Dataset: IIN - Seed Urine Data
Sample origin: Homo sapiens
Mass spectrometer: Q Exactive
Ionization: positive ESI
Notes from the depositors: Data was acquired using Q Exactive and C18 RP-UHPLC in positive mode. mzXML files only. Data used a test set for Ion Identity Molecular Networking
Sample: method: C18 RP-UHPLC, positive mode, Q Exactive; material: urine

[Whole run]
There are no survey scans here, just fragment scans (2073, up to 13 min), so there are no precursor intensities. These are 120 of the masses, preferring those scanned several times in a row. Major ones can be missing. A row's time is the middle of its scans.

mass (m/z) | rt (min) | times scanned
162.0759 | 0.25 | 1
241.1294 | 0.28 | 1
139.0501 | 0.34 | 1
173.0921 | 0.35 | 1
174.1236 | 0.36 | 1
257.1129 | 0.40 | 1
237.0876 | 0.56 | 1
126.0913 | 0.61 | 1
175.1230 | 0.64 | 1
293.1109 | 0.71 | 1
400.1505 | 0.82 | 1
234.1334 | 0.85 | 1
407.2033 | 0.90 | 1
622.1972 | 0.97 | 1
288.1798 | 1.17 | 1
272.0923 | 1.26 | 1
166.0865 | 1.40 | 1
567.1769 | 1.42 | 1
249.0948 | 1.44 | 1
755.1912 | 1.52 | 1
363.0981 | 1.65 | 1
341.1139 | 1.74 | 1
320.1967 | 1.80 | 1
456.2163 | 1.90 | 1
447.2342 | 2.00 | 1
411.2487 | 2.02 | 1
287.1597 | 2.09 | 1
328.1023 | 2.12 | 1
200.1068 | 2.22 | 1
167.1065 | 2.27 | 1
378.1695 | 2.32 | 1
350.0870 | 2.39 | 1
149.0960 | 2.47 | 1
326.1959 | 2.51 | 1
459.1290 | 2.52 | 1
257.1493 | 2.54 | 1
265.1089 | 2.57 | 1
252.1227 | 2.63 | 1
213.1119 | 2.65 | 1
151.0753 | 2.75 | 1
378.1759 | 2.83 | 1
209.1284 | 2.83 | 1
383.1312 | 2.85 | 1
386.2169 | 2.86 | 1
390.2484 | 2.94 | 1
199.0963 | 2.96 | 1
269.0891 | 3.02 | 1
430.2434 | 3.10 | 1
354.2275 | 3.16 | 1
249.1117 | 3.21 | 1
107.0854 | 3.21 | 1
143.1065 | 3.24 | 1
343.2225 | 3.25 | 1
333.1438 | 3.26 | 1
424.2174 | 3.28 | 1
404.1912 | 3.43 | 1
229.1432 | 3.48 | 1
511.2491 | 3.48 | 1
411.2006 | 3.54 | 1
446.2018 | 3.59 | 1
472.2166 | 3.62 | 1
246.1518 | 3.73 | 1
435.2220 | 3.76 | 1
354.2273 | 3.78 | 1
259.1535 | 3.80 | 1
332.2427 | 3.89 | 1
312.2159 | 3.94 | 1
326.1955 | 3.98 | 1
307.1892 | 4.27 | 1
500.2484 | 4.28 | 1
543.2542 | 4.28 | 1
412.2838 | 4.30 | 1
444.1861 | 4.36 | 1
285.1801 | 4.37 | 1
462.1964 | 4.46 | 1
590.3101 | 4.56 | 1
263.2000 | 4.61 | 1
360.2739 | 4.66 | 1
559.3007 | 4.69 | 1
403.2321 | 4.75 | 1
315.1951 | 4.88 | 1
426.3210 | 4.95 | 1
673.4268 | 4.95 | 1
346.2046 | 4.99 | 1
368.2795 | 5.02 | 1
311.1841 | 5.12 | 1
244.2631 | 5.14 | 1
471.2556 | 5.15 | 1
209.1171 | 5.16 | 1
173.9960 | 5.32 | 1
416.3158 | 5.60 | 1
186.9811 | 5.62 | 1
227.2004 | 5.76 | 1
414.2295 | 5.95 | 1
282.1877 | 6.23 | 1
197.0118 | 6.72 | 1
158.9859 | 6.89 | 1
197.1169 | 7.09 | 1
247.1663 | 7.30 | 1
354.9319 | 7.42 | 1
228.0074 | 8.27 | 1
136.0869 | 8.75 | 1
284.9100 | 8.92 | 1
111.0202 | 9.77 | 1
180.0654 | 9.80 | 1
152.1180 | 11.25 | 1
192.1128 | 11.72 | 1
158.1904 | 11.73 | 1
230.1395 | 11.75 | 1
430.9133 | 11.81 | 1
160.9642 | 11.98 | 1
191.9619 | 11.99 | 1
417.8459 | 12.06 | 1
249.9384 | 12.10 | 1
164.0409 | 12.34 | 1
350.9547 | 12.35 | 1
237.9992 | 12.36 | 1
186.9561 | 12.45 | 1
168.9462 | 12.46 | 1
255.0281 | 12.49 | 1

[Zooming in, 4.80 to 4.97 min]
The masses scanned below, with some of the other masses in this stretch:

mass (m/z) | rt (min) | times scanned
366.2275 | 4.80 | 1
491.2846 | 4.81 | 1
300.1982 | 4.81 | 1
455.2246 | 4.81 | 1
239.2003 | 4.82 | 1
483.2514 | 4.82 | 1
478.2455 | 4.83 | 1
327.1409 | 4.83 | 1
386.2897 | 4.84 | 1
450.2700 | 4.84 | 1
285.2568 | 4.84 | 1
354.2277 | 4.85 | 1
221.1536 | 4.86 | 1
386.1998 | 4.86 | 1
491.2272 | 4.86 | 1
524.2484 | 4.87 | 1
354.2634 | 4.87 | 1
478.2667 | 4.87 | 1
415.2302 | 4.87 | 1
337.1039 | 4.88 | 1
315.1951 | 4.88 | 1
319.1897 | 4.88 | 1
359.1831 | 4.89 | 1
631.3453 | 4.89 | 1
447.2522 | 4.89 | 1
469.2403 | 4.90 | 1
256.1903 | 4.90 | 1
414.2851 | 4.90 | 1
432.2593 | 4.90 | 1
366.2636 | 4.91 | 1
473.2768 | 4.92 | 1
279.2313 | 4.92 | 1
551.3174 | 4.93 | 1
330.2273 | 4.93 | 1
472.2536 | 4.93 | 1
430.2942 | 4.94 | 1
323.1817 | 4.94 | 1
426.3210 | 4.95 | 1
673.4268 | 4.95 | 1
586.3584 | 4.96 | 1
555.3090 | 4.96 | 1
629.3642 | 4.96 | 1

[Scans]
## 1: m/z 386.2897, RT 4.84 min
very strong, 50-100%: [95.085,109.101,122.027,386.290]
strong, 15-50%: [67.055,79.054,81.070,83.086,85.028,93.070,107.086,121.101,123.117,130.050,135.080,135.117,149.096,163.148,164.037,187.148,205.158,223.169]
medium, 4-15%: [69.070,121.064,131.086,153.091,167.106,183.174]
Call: Lipid: CAR 14:1;O (C21H39NO5, [M+H]+).
Peak assignments: 67.055 = C5H7+; 69.070 = C5H9+; 79.054 = C6H7+; 81.070 = C6H9+; 83.086 = C6H11+; 85.028 = C4H5O2+; 93.070 = C7H9+; 95.085 = C7H11+; 107.086 = C8H11+; 109.101 = C8H13+; 121.064 = C8H9O+; 121.101 = C9H13+; 123.117 = C9H15+; 130.050 = C5H8NO3+; 131.086 = C10H11+; 135.080 = C9H11O+; 135.117 = C10H15+; 149.096 = C10H13O+; 153.091 = C9H13O2+; 163.148 = C12H19+; 167.106 = C10H15O2+; 183.174 = C12H23O+; 187.148 = C14H19+; 205.158 = C14H21O+; 223.169 = C14H23O2+; 386.290 = C21H40NO5+ (precursor)

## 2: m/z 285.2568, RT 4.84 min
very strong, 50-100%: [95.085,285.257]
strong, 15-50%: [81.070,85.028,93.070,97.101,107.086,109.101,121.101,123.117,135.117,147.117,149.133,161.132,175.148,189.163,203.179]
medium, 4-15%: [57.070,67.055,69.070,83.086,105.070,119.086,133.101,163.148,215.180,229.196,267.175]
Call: The ion is C21H33+. Class: Steroids and steroid derivatives.
Peak assignments: 57.070 = C4H9+; 67.055 = C5H7+; 69.070 = C5H9+; 81.070 = C6H9+; 83.086 = C6H11+; 93.070 = C7H9+; 95.085 = C7H11+; 97.101 = C7H13+; 105.070 = C8H9+; 107.086 = C8H11+; 109.101 = C8H13+; 119.086 = C9H11+; 121.101 = C9H13+; 123.117 = C9H15+; 133.101 = C10H13+; 135.117 = C10H15+; 147.117 = C11H15+; 149.133 = C11H17+; 161.132 = C12H17+; 163.148 = C12H19+; 175.148 = C13H19+; 189.163 = C14H21+ loss of C7H12; 203.179 = C15H23+ loss of C6H10; 215.180 = C16H23+ loss of C5H10; 229.196 = C17H25+ loss of C4H8; 285.257 = C21H33+ (precursor)
Ranked candidates: pregnanediol, CC(O)C1CCC2C3CCC4CC(O)CCC4(C)C3CCC12C as [M+H-2H2O]+: 0.46; 5alpha-pregnene-3beta-ol, C=CC1CCC2C3CCC4CC(O)CCC4(C)C3CCC12C as [M+H-H2O]+: 0.04; not listed: 0.50

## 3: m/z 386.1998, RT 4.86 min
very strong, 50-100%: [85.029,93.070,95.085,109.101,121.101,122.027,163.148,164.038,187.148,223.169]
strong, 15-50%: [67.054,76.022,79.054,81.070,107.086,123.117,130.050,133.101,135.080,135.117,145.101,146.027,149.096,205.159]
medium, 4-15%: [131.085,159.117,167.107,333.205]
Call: Ion formula probably C19H32NO5S+.
Peak assignments: 67.054 = C5H7+; 76.022 = C2H6NS+; 79.054 = C6H7+; 81.070 = C6H9+; 85.029 = C4H5O2+; 93.070 = C7H9+; 95.085 = C7H11+; 107.086 = C8H11+; 109.101 = C8H13+; 121.101 = C9H13+; 122.027 = C3H8NO2S+; 123.117 = C9H15+; 130.050 = C5H8NO3+; 131.085 = C10H11+; 133.101 = C10H13+; 135.080 = C9H11O+; 135.117 = C10H15+; 145.101 = C11H13+; 146.027 = C5H8NO2S+; 149.096 = C10H13O+; 159.117 = C12H15+; 163.148 = C12H19+; 164.038 = C5H10NO3S+; 167.107 = C10H15O2+; 187.148 = C14H19+; 205.159 = C14H21O+; 223.169 = C14H23O2+

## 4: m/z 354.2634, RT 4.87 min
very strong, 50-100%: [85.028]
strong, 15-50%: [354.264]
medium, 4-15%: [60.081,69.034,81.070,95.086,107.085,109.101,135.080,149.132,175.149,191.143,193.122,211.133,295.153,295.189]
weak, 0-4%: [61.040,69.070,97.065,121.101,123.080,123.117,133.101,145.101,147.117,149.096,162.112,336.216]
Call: Lipid: CAR 13:2 (C20H35NO4, [M+H]+).
Peak assignments: 60.081 = C3H10N+; 69.034 = C4H5O+; 81.070 = C6H9+; 85.028 = C4H5O2+; 95.086 = C7H11+; 107.085 = C8H11+; 109.101 = C8H13+; 135.080 = C9H11O+; 149.132 = C11H17+; 175.149 = C13H19+; 191.143 = C13H19O+; 193.122 = C12H17O2+; 211.133 = C12H19O3+; 295.189 = C17H27O4+ loss of C3H9N; 354.264 = C20H36NO4+ (precursor)

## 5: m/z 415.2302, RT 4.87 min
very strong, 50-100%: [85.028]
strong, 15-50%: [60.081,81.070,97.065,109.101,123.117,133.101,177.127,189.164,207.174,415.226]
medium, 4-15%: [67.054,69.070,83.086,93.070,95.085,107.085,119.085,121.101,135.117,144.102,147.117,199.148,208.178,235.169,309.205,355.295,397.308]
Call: Fragments with one fitting formula: 147.117 C11H15+, 144.102 C7H14NO2+, 135.117 C10H15+, 133.101 C10H13+, 123.117 C9H15+, 121.101 C9H13+, 119.085 C9H11+, 109.101 C8H13+, 107.085 C8H11+, 97.065 C6H9O+, 95.085 C7H11+, 93.070 C7H9+, 85.028 C4H5O2+, 83.086 C6H11+, 81.070 C6H9+, 69.070 C5H9+, 67.054 C5H7+, 60.081 C3H10N+. No formula scored well. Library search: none.

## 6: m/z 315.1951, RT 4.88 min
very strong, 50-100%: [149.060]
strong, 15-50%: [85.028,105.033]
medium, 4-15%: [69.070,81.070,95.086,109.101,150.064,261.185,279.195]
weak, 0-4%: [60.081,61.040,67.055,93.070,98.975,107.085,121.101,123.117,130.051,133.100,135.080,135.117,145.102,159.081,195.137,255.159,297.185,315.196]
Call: The ion is C20H27O3+.
Peak assignments: 69.070 = C5H9+; 81.070 = C6H9+; 85.028 = C4H5O2+; 95.086 = C7H11+; 105.033 = C7H5O+; 109.101 = C8H13+; 149.060 = C9H9O2+; 261.185 = C17H25O2+ loss of C3H2O; 315.196 = C20H27O3+ (precursor)

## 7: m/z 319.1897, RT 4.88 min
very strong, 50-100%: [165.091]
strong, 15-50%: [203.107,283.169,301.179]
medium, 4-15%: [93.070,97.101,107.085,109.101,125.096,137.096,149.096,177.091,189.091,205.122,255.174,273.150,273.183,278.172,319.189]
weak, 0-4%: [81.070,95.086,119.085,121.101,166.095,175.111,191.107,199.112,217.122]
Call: The ion is C19H27O4+.
Peak assignments: 93.070 = C7H9+; 97.101 = C7H13+; 107.085 = C8H11+; 109.101 = C8H13+; 125.096 = C8H13O+; 137.096 = C9H13O+; 149.096 = C10H13O+; 165.091 = C10H13O2+; 177.091 = C11H13O2+; 189.091 = C12H13O2+; 203.107 = C13H15O2+; 205.122 = C13H17O2+; 255.174 = C18H23O+ loss of CH2O2 + H2O; 273.150 = C17H21O3+ loss of C2H6O; 283.169 = C19H23O2+ loss of 2 H2O; 301.179 = C19H25O3+ loss of H2O; 319.189 = C19H27O4+ (precursor)

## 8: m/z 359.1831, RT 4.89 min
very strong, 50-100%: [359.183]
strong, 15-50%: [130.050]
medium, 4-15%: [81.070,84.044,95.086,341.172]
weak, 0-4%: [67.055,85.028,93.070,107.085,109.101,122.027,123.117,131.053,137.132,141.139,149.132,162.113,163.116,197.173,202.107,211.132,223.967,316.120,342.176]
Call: Ion formula probably C19H28NaO5+. A better scan would help confirm this.

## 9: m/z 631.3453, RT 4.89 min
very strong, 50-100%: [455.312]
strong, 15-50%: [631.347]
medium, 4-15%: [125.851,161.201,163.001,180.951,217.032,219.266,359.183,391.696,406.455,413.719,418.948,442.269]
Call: Ion formula probably C33H52NaO10+.
Peak assignments: 163.001 = C6H4NaO4+; 217.032 = C6H10NaO7+; 359.183 = C19H28NaO5+; 455.312 = C27H44NaO4+; 631.347 = C33H52NaO10+ (precursor)
Ranked candidates for C33H52O10 [M+Na]+: CC1CCC2(OC1)OC1CC3C4CC(O)C5CC(OC(=O)C(O)C(O)C(O)C(O)C=O)CCC5(C)C4CCC3(C)C1C2C: 0.13; not listed: 0.87

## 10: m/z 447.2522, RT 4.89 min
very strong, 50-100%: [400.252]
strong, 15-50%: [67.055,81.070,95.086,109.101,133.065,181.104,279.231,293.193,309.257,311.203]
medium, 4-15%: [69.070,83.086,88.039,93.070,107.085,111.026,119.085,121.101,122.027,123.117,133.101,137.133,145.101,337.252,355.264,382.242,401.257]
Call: Ion C21H39N2O6S+, likely [M+H]+ of C21H38N2O6S; structure open.
Peak assignments: 67.055 = C5H7+; 69.070 = C5H9+; 81.070 = C6H9+; 83.086 = C6H11+; 88.039 = C3H6NO2+; 93.070 = C7H9+; 95.086 = C7H11+; 107.085 = C8H11+; 109.101 = C8H13+; 111.026 = C6H7S+; 119.085 = C9H11+; 121.101 = C9H13+; 122.027 = C3H8NO2S+; 123.117 = C9H15+; 133.065 = C9H9O+; 133.101 = C10H13+; 137.133 = C10H17+; 145.101 = C11H13+; 181.104 = C11H17S+; 279.231 = C18H31O2+; 293.193 = C18H29OS+; 311.203 = C18H31O2S+
Ranked candidates for C21H38N2O6S [M+H]+: 10-cys-9-nitro-octadecenoic acid, CCCCCCC=CC(SCC(N)C(=O)O)C(CCCCCCCC(=O)O)[N+](=O)[O-]: 0.15; 12-cys-9-nitro-octadecenoic acid, CCCCCCC(CC=C(CCCCCCCC(=O)O)[N+](=O)[O-])SCC(N)C(=O)O: 0.09; 9-Cys-12-nitro-octadecenoic acid, CCCCCCC(=CCC(CCCCCCCC(=O)O)SCC(N)C(=O)O)[N+](=O)[O-]: 0.07; 11-cys-12-nitro-octadecenoic acid, CCCCCCC(C(C=CCCCCCCCC(=O)O)SCC(N)C(=O)O)[N+](=O)[O-]: 0.05; not listed: 0.64

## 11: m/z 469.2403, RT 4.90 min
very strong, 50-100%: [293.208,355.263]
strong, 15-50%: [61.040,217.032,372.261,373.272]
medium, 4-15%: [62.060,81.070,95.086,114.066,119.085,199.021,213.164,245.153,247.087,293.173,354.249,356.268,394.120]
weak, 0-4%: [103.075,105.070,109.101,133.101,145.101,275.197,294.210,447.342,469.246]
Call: Ion formula probably C22H38NaO9+.

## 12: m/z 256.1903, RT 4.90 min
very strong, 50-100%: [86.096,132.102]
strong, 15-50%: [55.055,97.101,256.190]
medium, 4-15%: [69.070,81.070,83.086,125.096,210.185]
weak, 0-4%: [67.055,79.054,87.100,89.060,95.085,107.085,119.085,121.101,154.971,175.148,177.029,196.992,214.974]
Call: Ion C14H26NO3+, likely [M+H]+ of C14H25NO3; structure open.
Peak assignments: 55.055 = C4H7+; 69.070 = C5H9+; 81.070 = C6H9+; 83.086 = C6H11+; 86.096 = C5H12N+; 97.101 = C7H13+; 125.096 = C8H13O+; 132.102 = C6H14NO2+; 210.185 = C13H24NO+ loss of CH2O2; 256.190 = C14H26NO3+ (precursor)

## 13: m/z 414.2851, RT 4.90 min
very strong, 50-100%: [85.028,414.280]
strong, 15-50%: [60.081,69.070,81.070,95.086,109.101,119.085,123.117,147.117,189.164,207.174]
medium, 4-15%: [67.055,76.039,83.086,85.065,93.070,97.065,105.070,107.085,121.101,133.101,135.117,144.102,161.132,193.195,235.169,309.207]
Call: Fragments are those of a acylcarnitine. Mass fits CAR 15:2;O2, C22H39NO6, as [M+H]+. The places of the oxygens and of any double bond are not determined.
Peak assignments: 60.081 = C3H10N+; 67.055 = C5H7+; 69.070 = C5H9+; 76.039 = C2H6NO2+; 81.070 = C6H9+; 83.086 = C6H11+; 85.028 = C4H5O2+; 85.065 = C5H9O+; 93.070 = C7H9+; 95.086 = C7H11+; 97.065 = C6H9O+; 105.070 = C8H9+; 107.085 = C8H11+; 109.101 = C8H13+; 119.085 = C9H11+; 121.101 = C9H13+; 123.117 = C9H15+; 133.101 = C10H13+; 135.117 = C10H15+; 144.102 = C7H14NO2+; 147.117 = C11H15+; 161.132 = C12H17+; 189.164 = C14H21+; 193.195 = C14H25+; 207.174 = C14H23O+; 235.169 = C15H23O2+; 309.207 = C18H29O4+; 414.280 = C22H40NO6+ (precursor)

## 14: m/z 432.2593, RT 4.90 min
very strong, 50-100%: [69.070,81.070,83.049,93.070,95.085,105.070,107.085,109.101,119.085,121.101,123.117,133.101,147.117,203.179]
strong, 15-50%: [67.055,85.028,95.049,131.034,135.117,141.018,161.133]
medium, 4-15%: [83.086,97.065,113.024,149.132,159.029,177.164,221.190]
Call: Ion C21H38NO8+, likely [M+NH4]+ of C21H34O8; structure open.
Peak assignments: 67.055 = C5H7+; 69.070 = C5H9+; 81.070 = C6H9+; 83.049 = C5H7O+; 83.086 = C6H11+; 85.028 = C4H5O2+; 93.070 = C7H9+; 95.049 = C6H7O+; 95.085 = C7H11+; 97.065 = C6H9O+; 105.070 = C8H9+; 107.085 = C8H11+; 109.101 = C8H13+; 113.024 = C5H5O3+; 119.085 = C9H11+; 121.101 = C9H13+; 123.117 = C9H15+; 131.034 = C5H7O4+; 133.101 = C10H13+; 135.117 = C10H15+; 141.018 = C6H5O4+; 147.117 = C11H15+; 149.132 = C11H17+; 159.029 = C6H7O5+; 161.133 = C12H17+; 177.164 = C13H21+; 203.179 = C15H23+; 221.190 = C15H25O+

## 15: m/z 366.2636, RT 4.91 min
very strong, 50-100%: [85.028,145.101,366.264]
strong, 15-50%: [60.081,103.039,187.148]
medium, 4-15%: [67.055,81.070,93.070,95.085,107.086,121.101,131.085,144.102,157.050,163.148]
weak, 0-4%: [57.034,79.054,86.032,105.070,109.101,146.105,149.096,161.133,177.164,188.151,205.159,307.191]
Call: acylcarnitine; CAR 14:3; C21H35NO4; [M+H]+.
Peak assignments: 60.081 = C3H10N+; 67.055 = C5H7+; 81.070 = C6H9+; 85.028 = C4H5O2+; 93.070 = C7H9+; 95.085 = C7H11+; 103.039 = C4H7O3+; 107.086 = C8H11+; 121.101 = C9H13+; 131.085 = C10H11+; 144.102 = C7H14NO2+; 145.101 = C11H13+; 157.050 = C7H9O4+; 163.148 = C12H19+; 187.148 = C14H19+; 366.264 = C21H36NO4+ (precursor)

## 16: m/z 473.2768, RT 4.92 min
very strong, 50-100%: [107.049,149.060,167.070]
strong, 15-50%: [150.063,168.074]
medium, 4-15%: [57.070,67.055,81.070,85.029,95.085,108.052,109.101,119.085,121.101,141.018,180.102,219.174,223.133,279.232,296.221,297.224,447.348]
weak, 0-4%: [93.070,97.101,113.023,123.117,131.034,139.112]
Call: Fragments with one fitting formula: 109.101 C8H13+, 107.049 C7H7O+, 95.085 C7H11+, 85.029 C4H5O2+, 81.070 C6H9+, 67.055 C5H7+, 57.070 C4H9+. No formula scored well. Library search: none.

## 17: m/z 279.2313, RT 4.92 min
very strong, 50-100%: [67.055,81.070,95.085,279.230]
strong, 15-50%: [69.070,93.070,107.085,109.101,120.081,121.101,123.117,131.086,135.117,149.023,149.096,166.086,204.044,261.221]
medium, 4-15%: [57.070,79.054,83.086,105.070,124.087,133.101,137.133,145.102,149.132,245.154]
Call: Level 4: C18H31O2+.
Peak assignments: 57.070 = C4H9+; 67.055 = C5H7+; 69.070 = C5H9+; 79.054 = C6H7+; 81.070 = C6H9+; 83.086 = C6H11+; 93.070 = C7H9+; 95.085 = C7H11+; 105.070 = C8H9+; 107.085 = C8H11+; 109.101 = C8H13+; 121.101 = C9H13+; 123.117 = C9H15+; 131.086 = C10H11+; 133.101 = C10H13+; 135.117 = C10H15+; 137.133 = C10H17+; 145.102 = C11H13+; 149.096 = C10H13O+; 149.132 = C11H17+; 261.221 = C18H29O+ loss of H2O; 279.230 = C18H31O2+ (precursor)

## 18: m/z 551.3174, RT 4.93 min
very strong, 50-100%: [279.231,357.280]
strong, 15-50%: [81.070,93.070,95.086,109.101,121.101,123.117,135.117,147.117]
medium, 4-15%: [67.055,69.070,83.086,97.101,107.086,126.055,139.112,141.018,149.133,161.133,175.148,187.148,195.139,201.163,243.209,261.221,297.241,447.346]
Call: Formula candidates: C25H47N2O11+, score 0.71; C28H48NaO9+, score 0.09. The first would be C25H43NO11 as [M+NH4]+. If C25H47N2O11+: fragment formulas: 357.280 C24H37O2+, 297.241 C18H33O3+, 279.231 C18H31O2+, 261.221 C18H29O+, 201.163 C15H21+, 195.139 C12H19O2+, 187.148 C14H19+, 175.148 C13H19+, 161.133 C12H17+, 149.133 C11H17+, 147.117 C11H15+, 141.018 C6H5O4+, 139.112 C9H15O+, 135.117 C10H15+, 126.055 C6H8NO2+, 123.117 C9H15+, 121.101 C9H13+, 109.101 C8H13+, 107.086 C8H11+, 97.101 C7H13+, 95.086 C7H11+, 93.070 C7H9+, 83.086 C6H11+, 81.070 C6H9+, 69.070 C5H9+, 67.055 C5H7+. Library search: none.

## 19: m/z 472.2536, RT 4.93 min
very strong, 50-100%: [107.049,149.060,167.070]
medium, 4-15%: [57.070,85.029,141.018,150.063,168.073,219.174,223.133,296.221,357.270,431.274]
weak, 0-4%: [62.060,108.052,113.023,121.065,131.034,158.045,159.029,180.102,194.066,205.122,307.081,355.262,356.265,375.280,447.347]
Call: Ion C23H38NO9+, likely [M+NH4]+ of C23H34O9; structure open.
Peak assignments: 57.070 = C4H9+; 85.029 = C4H5O2+; 107.049 = C7H7O+; 141.018 = C6H5O4+; 149.060 = C9H9O2+; 167.070 = C9H11O3+; 219.174 = C15H23O+; 223.133 = C13H19O3+; 296.221 = C17H30NO3+
Ranked candidates for C23H34O9 [M+NH4]+: CC(C)(C)c1cc(CCC(=O)OC2OC(C(=O)O)C(O)C(O)C2O)cc(C(C)(C)C)c1O (in silico): 0.19; not listed: 0.81

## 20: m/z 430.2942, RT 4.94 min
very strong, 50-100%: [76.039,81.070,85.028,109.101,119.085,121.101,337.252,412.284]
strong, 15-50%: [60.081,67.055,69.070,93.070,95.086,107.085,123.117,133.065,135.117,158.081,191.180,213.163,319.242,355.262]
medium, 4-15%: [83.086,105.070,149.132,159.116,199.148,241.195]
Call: [M+H-2H2O]+ of C26H43NO6, probably glycohyocholic acid, CC(CCC(=O)NCC(=O)O)C1CCC2C3C(O)C(O)C4CC(O)CCC4(C)C3CCC12C. Class: Steroids and steroid derivatives. A better scan would help confirm this.
Peak assignments: 60.081 = C3H10N+; 67.055 = C5H7+; 69.070 = C5H9+; 76.039 = C2H6NO2+; 81.070 = C6H9+; 83.086 = C6H11+; 85.028 = C4H5O2+; 93.070 = C7H9+; 95.086 = C7H11+; 105.070 = C8H9+; 107.085 = C8H11+; 109.101 = C8H13+; 119.085 = C9H11+; 121.101 = C9H13+; 123.117 = C9H15+; 133.065 = C9H9O+; 135.117 = C10H15+; 149.132 = C11H17+; 158.081 = C7H12NO3+ from *C(C)CCC(=O)NCC(=O)O; 159.116 = C12H15+; 191.180 = C14H23+; 199.148 = C15H19+; 213.163 = C16H21+; 241.195 = C18H25+; 319.242 = C24H31+; 337.252 = C24H33O+ loss of C2H7NO3; 355.262 = C24H35O2+ loss of C2H5NO2; 412.284 = C26H38NO3+ loss of H2O
Ranked candidates for C26H43NO6 [M+H-2H2O]+: glycohyocholic acid, CC(CCC(=O)NCC(=O)O)C1CCC2C3C(O)C(O)C4CC(O)CCC4(C)C3CCC12C: 0.80; not listed: 0.20

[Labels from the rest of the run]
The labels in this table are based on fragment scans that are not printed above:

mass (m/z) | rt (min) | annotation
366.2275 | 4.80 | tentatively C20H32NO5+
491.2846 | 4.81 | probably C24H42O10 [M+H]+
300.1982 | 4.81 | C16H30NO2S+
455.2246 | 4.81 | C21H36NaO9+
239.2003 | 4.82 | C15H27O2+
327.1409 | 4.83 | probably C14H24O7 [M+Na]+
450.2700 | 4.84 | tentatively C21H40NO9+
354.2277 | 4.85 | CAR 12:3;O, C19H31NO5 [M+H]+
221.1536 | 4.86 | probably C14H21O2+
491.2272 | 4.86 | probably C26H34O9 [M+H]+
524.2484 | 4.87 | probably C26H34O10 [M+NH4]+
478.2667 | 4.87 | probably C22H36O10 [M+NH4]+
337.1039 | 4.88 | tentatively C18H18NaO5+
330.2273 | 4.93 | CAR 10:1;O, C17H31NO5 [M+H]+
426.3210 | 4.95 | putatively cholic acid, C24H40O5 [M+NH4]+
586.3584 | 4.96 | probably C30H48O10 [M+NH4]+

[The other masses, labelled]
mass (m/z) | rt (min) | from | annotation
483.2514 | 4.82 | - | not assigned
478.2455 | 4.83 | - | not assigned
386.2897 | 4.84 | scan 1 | CAR 14:1;O, C21H39NO5 [M+H]+
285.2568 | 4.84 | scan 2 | C21H33+
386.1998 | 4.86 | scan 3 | tentatively C19H32NO5S+
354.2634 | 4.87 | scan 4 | CAR 13:2, C20H35NO4 [M+H]+
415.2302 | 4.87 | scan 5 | not assigned
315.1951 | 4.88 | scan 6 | C20H27O3+
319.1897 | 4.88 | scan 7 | C19H27O4+
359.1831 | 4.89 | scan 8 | tentatively C19H28NaO5+
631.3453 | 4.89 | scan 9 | tentatively C33H52NaO10+
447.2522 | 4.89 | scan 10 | probably C21H38N2O6S [M+H]+
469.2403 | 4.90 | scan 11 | tentatively C22H38NaO9+
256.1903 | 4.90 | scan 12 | probably C14H25NO3 [M+H]+
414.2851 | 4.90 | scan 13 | CAR 15:2;O2, C22H39NO6 [M+H]+
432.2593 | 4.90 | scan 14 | probably C21H34O8 [M+NH4]+
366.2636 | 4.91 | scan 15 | CAR 14:3, C21H35NO4 [M+H]+
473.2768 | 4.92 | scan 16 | not assigned
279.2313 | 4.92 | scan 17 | C18H31O2+
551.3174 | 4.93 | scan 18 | not assigned
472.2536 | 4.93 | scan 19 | probably C23H34O9 [M+NH4]+
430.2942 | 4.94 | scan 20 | likely glycohyocholic acid, C26H43NO6 [M+H-2H2O]+
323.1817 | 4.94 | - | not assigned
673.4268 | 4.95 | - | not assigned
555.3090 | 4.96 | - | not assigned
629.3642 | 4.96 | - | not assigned